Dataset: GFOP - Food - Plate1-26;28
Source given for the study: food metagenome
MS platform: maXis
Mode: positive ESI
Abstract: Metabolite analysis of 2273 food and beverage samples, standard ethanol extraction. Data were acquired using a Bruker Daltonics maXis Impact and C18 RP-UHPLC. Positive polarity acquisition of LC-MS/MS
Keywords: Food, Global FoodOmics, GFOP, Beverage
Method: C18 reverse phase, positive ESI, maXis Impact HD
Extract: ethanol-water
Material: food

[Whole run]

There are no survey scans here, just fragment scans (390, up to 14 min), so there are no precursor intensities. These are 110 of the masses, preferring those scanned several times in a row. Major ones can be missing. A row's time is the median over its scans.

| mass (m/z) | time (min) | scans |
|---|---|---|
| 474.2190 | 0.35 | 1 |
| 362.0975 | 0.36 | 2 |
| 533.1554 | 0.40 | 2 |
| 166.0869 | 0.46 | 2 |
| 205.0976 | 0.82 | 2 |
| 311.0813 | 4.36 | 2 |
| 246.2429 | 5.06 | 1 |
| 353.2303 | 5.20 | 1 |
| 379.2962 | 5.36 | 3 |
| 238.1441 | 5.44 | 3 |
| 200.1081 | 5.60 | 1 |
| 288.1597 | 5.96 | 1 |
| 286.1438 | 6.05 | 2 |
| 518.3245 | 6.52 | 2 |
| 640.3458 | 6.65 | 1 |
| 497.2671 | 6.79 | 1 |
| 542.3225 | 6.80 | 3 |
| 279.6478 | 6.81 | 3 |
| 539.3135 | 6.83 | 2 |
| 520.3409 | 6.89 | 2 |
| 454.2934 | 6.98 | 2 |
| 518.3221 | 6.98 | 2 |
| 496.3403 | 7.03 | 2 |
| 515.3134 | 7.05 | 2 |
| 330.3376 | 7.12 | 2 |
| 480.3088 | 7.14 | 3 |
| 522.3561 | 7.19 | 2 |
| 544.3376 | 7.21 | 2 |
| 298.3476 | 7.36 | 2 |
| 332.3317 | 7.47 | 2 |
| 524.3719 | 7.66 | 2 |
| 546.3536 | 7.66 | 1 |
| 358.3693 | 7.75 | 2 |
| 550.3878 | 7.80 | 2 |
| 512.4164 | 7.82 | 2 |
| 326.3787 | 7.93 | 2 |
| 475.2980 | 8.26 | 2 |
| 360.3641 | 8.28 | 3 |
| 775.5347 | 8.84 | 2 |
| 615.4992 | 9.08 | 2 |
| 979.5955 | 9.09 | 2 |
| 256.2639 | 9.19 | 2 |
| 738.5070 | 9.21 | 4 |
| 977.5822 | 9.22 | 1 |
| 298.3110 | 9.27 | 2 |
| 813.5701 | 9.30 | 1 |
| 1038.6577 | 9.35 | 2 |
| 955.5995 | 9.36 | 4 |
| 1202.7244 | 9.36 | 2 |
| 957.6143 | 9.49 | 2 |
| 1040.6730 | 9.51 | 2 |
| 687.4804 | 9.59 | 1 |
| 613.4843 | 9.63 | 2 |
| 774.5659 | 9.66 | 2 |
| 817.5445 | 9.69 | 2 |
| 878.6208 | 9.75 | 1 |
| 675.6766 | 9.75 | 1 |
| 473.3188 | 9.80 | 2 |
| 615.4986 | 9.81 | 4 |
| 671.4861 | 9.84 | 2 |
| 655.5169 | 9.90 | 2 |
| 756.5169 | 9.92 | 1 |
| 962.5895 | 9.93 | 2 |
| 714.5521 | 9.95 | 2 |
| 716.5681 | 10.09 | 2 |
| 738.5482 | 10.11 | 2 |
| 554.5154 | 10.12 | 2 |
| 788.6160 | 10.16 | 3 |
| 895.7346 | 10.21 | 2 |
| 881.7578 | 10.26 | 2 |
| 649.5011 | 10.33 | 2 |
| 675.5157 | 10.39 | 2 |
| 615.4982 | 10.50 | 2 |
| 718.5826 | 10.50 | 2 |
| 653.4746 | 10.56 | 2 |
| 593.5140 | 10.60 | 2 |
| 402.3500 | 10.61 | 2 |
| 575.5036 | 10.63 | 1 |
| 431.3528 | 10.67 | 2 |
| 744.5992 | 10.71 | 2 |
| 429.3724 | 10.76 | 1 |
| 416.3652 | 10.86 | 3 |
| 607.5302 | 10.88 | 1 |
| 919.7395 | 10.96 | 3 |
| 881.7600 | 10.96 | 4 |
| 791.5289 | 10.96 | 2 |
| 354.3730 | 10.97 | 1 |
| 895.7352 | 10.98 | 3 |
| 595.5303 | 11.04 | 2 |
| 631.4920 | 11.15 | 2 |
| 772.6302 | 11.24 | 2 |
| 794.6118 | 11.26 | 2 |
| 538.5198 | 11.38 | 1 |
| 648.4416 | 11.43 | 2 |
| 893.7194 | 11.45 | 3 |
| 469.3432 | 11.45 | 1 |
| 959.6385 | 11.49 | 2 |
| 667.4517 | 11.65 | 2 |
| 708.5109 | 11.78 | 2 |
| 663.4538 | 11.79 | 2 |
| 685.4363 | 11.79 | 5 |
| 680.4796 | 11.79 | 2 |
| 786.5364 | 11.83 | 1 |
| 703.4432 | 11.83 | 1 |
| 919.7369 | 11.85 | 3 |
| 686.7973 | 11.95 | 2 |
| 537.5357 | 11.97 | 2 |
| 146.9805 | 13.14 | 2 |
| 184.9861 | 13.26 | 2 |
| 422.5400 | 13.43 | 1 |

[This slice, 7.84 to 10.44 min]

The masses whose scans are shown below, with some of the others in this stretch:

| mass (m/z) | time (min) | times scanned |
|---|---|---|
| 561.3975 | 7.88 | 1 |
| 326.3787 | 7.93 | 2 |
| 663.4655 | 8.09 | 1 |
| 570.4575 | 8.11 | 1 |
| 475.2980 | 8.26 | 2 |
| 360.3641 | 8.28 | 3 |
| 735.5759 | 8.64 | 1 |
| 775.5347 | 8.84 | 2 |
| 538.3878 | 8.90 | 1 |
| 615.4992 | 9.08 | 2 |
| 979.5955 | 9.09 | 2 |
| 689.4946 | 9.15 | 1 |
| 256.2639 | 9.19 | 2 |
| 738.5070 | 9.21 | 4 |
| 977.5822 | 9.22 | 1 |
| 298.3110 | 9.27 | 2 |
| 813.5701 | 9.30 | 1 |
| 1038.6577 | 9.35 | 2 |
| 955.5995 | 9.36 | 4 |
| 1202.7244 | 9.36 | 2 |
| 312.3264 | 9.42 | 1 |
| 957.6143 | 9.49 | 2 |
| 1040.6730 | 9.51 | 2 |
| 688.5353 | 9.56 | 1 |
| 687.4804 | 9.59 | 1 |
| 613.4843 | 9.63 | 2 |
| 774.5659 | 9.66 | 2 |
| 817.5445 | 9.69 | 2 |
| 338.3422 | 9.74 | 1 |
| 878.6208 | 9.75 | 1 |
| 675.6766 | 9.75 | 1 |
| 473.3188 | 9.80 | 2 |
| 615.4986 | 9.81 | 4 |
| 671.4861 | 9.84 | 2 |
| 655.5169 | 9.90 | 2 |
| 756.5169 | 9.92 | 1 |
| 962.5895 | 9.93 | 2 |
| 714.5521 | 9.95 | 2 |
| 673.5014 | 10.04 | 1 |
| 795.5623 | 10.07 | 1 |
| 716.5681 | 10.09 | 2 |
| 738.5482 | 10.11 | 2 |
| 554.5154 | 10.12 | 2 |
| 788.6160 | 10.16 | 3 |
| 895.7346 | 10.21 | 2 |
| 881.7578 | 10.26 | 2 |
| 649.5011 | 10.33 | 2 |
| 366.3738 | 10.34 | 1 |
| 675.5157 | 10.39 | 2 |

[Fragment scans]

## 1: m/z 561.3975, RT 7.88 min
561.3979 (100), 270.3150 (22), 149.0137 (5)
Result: Ion formula C28H58NaO9+; adduct and structure open. This ion alone may not settle the call.

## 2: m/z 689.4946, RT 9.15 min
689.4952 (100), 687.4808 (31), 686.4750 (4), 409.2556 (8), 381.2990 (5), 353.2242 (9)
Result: Tentative composition C39H70NaO8+. A better scan would help confirm this.

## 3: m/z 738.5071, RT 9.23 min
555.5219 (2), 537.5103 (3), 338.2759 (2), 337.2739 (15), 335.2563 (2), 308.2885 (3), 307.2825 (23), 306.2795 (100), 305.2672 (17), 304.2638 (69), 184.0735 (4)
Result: C41H73NO8P+; most likely C41H72NO8P as [M+H]+. No structure assigned. Class: Glycerophospholipids.
Annotated peaks:
  337.2739 C21H37O3+
  306.2795 C20H36NO+
  304.2638 C20H34NO+
Candidates for C41H72NO8P [M+H]+, with the chance of each:
  CCC=CCC=CCC=CCCCCCCCC(=O)OCC(O)COP(=O)(O)OCCNC(=O)CCCCCCCC=CCC=CCCCCC (50%)
  not listed (50%)

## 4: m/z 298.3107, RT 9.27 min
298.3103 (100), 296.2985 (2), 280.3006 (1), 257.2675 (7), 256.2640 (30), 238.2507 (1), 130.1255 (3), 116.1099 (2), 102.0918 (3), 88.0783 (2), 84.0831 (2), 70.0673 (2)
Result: C19H40NO+; most likely C19H39NO as [M+H]+. No structure assigned. Class: Fatty Acyls. A better scan would help confirm this.
Annotated peaks:
  298.3103 precursor
  256.2640 C16H34NO+
  102.0918 C5H12NO+

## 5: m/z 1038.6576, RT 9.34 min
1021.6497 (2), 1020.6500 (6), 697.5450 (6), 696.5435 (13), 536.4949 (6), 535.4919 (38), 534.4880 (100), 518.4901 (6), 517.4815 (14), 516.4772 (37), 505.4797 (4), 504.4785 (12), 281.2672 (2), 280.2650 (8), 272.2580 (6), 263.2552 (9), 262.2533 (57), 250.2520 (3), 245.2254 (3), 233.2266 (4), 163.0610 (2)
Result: C52H96NO19+; most likely C52H95NO19 as [M+H]+. No structure assigned. Much of the strong signal is not assigned to this ion.

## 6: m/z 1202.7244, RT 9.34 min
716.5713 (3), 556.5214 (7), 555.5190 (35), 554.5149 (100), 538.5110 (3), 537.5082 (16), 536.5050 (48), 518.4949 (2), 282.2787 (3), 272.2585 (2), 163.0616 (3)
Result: Tentative composition C58H108NO24+. Much of the strong signal is not assigned to this ion.

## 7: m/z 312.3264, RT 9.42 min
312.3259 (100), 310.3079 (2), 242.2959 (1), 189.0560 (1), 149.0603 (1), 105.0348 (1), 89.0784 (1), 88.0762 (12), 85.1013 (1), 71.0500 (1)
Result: Ion formula C20H42NO+; adduct and structure open. A better scan would help confirm this.
Annotated peaks:
  312.3259 precursor
  88.0762 C4H10NO+
  85.1013 C6H13+
  71.0500 C4H7O+

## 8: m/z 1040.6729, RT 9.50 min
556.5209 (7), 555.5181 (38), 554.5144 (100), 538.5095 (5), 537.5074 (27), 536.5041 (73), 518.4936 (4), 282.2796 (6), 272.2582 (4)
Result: Tentative composition C52H98NO19+. Much of the strong signal is not assigned to this ion.

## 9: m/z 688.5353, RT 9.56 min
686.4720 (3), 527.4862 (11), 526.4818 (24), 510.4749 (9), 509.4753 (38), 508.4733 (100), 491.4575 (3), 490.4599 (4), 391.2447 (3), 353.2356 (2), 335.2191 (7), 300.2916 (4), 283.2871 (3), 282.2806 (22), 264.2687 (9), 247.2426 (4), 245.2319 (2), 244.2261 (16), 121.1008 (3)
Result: A weak lead: HexCer 32:1;O3, C38H73NO9, [M+H]+.
Annotated peaks:
  508.4733 C32H62NO3+
  282.2806 C18H36NO+
  264.2687 C18H34N+

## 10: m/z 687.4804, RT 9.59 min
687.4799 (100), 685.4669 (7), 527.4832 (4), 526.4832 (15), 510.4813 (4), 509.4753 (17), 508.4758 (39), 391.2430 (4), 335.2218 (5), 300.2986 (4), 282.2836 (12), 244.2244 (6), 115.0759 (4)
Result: Tentative composition C39H68NaO8+. This ion alone may not settle the call.

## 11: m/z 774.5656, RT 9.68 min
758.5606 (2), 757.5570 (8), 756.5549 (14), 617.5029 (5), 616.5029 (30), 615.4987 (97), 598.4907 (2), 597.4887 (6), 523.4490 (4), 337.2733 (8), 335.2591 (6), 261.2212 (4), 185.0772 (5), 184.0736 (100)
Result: A weak lead: PC 34:2;O, C42H80NO9P, [M+H]+.
Annotated peaks:
  756.5549 C42H79NO8P+
  615.4987 C39H67O5+
  335.2591 C21H35O3+
  261.2212 C18H29O+
  184.0736 C5H15NO4P+

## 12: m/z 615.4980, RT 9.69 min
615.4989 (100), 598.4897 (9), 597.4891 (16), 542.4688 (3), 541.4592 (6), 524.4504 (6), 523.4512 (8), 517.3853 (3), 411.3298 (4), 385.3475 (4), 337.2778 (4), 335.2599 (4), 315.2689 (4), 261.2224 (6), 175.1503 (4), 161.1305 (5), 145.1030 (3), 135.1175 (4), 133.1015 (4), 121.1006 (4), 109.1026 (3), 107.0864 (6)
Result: Tentative composition C39H67O5+.

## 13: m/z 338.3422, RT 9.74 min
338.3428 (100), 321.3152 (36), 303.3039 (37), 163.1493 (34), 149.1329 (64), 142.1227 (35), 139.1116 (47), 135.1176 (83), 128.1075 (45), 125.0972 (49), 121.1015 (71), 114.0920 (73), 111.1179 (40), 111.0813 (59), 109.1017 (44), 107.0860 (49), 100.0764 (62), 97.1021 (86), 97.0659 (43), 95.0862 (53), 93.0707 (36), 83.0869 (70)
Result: A weak lead: FA 22:1 amide, C22H43NO, [M+H]+.
Annotated peaks:
  338.3428 precursor
  321.3152 C22H41O+
  163.1493 C12H19+
  149.1329 C11H17+
  142.1227 C8H16NO+
  139.1116 C9H15O+
  135.1176 C10H15+
  128.1075 C7H14NO+
  125.0972 C8H13O+
  121.1015 C9H13+
  114.0920 C6H12NO+
  111.1179 C8H15+
  111.0813 C7H11O+
  109.1017 C8H13+
  107.0860 C8H11+
  100.0764 C5H10NO+
  97.1021 C7H13+
  97.0659 C6H9O+
  95.0862 C7H11+
  93.0707 C7H9+

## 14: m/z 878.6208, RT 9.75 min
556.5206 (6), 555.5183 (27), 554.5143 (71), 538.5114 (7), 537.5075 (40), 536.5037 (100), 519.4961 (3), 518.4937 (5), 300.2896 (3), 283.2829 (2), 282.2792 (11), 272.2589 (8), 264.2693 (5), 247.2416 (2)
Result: A weak lead: Hex2Cer 34:1;O3, C46H87NO14, [M+H]+.
Annotated peaks:
  554.5143 C34H68NO4+
  536.5037 C34H66NO3+
  518.4937 C34H64NO2+
  282.2792 C18H36NO+
  272.2589 C16H34NO2+
  264.2693 C18H34N+

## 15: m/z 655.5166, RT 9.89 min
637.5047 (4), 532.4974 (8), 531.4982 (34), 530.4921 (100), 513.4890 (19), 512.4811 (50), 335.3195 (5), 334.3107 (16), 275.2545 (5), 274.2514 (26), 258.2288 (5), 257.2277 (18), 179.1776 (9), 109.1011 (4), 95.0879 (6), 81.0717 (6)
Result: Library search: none. Tentative formulas, best first: C39H67N4O4+ 0.23.

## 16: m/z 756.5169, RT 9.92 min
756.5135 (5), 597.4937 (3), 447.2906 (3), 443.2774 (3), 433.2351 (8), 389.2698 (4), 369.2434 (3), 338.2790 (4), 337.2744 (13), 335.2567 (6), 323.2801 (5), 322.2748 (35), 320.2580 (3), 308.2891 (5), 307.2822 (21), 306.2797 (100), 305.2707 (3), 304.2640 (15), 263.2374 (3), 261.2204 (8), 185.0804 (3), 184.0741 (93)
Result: Tentative composition C41H75NO9P+.
Annotated peaks:
  756.5135 precursor
  433.2351 C21H38O7P+
  337.2744 C21H37O3+
  322.2748 C20H36NO2+
  306.2797 C20H36NO+
  304.2640 C20H34NO+
  184.0741 C5H15NO4P+
Candidates for C41H74NO9P [M+H]+, with the chance of each:
  CCCCCC=CCC=CCCCCCCCC(=O)NCCOP(=O)(O)OCC(COC(C)=O)OC(=O)CCCCC=CCCCCCCCCC (13%)
  CCCCCC=CCC=CCCCCCCCC(=O)NCCOP(=O)(O)OCC(COC(=O)CCCCC=CCCCCCCCCC)OC(C)=O (7%)
  CCCCC=CCCCCCCCC(=O)OC(COC(=O)CCC)COP(=O)(O)OCCNC(=O)CCCCCCCC=CCC=CCCCCC (7%)
  CCCCC=CCCCCCCCC(=O)OCC(COP(=O)(O)OCCNC(=O)CCCCCCCC=CCC=CCCCCC)OC(=O)CCC (3%)
  not listed (70%)

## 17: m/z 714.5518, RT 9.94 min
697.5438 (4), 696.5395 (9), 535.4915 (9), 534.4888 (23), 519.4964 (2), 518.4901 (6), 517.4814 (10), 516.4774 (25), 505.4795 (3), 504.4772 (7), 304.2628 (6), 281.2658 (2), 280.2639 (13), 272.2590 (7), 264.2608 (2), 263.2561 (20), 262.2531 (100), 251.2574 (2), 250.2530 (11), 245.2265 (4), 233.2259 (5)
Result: A weak lead: HexCer 34:2;O3, C40H75NO9, [M+H]+.
Annotated peaks:
  534.4888 C34H64NO3+
  516.4774 C34H62NO2+
  280.2639 C18H34NO+
  272.2590 C16H34NO2+
  262.2531 C18H32N+
  250.2530 C17H32N+
  245.2265 C18H29+

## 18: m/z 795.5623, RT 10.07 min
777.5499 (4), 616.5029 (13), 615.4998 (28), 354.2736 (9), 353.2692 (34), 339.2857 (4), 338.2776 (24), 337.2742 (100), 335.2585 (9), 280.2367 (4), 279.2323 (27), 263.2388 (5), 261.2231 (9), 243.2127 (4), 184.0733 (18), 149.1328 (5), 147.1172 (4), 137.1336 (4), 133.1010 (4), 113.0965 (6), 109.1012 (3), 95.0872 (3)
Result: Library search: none. No confident formula. Neutral losses: C6H12O6 to 615.4998. By mass alone: 113.0965 C7H13O+.

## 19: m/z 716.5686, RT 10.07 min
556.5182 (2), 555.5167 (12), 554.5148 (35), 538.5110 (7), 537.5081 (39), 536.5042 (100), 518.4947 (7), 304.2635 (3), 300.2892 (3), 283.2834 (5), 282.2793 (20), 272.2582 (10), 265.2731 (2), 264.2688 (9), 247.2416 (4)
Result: C40H78NO9+; most likely C40H77NO9 as [M+H]+. No structure assigned. Class: Sphingolipids.
Annotated peaks:
  554.5148 C34H68NO4+
  536.5042 C34H66NO3+
  518.4947 C34H64NO2+
  282.2793 C18H36NO+
  264.2688 C18H34N+

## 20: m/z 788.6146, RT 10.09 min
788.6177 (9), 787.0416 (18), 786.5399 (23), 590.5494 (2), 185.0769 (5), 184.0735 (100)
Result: phosphatidylcholine; PC 36:1; C44H86NO8P; [M+H]+.
Annotated peaks:
  788.6177 precursor
  184.0735 C5H15NO4P+

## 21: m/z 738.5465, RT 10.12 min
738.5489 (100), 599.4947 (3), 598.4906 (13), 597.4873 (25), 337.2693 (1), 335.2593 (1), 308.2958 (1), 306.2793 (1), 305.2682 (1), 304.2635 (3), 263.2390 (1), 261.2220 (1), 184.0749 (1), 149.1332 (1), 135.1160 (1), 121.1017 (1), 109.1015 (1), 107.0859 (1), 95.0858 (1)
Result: Elutes with scan 19, and together they fit one molecule, C40H77NO9, as [M+H]+ there and [M+Na]+ here. From this scan alone: Tentative composition C42H77NO7P+. A better scan would help confirm this.
Annotated peaks:
  738.5489 precursor
  597.4873 C32H70O7P+
  306.2793 C20H36NO+
  304.2635 C20H34NO+
  261.2220 C18H29O+

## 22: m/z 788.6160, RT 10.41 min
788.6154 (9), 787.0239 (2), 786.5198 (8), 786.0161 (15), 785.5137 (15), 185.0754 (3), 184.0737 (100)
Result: phosphatidylcholine; PC 36:1; C44H86NO8P; [M+H]+.
Annotated peaks:
  788.6154 precursor
  184.0737 C5H15NO4P+

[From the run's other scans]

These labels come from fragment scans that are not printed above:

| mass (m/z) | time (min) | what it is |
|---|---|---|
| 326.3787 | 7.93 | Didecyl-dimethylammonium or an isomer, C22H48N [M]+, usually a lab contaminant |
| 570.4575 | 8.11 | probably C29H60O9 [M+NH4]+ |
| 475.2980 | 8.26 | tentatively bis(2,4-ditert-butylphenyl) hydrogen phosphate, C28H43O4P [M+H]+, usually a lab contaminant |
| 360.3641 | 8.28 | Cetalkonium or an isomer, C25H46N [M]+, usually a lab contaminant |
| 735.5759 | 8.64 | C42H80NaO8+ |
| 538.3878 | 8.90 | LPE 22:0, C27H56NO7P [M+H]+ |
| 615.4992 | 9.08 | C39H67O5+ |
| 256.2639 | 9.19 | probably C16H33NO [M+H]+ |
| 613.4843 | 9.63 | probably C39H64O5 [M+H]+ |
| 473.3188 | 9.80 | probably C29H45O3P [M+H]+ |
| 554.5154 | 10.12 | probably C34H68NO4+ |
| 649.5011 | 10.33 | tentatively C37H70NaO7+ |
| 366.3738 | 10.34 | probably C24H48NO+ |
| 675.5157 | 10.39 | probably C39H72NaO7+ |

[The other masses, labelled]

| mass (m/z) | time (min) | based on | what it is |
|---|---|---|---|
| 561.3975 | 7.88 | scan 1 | probably C28H58NaO9+ |
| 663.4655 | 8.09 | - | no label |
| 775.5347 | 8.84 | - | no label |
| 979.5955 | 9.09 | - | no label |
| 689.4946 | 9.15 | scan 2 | tentatively C39H70NaO8+ |
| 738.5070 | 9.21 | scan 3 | probably C41H72NO8P [M+H]+ |
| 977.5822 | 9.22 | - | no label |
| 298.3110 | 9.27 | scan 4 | probably C19H39NO [M+H]+ |
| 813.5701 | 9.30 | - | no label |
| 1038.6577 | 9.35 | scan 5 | probably C52H95NO19 [M+H]+ (the spectrum may be mixed) |
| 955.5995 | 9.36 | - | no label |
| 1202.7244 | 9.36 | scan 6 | tentatively C58H108NO24+ (the spectrum may be mixed) |
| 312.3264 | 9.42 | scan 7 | probably C20H42NO+ |
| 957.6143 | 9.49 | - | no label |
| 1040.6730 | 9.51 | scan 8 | tentatively C52H98NO19+ (the spectrum may be mixed) |
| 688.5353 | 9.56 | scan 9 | tentatively HexCer 32:1;O3, C38H73NO9 [M+H]+ |
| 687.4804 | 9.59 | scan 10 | tentatively C39H68NaO8+ |
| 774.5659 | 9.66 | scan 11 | tentatively PC 34:2;O, C42H80NO9P [M+H]+ |
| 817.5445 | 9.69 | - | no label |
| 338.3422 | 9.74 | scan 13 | tentatively FA 22:1 amide, C22H43NO [M+H]+, usually a lab contaminant |
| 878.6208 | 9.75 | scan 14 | tentatively Hex2Cer 34:1;O3, C46H87NO14 [M+H]+ |
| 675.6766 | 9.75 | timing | probably [2M+H]+ of the molecule that gives 338.3422 (tentatively FA 22:1 amide), usually a lab contaminant |
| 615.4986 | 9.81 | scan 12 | tentatively C39H67O5+ |
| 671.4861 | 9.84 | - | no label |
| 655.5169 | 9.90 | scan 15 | no label |
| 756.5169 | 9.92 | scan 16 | tentatively C41H75NO9P+ |
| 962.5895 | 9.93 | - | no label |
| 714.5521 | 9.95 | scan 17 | tentatively HexCer 34:2;O3, C40H75NO9 [M+H]+ |
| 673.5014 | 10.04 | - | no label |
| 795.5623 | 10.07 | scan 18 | no label |
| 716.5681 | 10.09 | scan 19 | probably C40H77NO9 [M+H]+ |
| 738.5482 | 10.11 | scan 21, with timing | tentatively C42H77NO7P+, though it may just be [M+Na]+ of the molecule that gives 716.5681 (C40H77NO9) |
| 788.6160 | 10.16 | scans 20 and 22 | PC 36:1, C44H86NO8P [M+H]+ |
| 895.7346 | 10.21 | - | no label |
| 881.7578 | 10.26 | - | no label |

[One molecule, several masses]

- At 9.74 min, 2 masses probably come from one molecule, tentatively FA 22:1 amide (C22H43NO), usually a lab contaminant: 338.3422 [M+H]+ and 675.6766 [2M+H]+.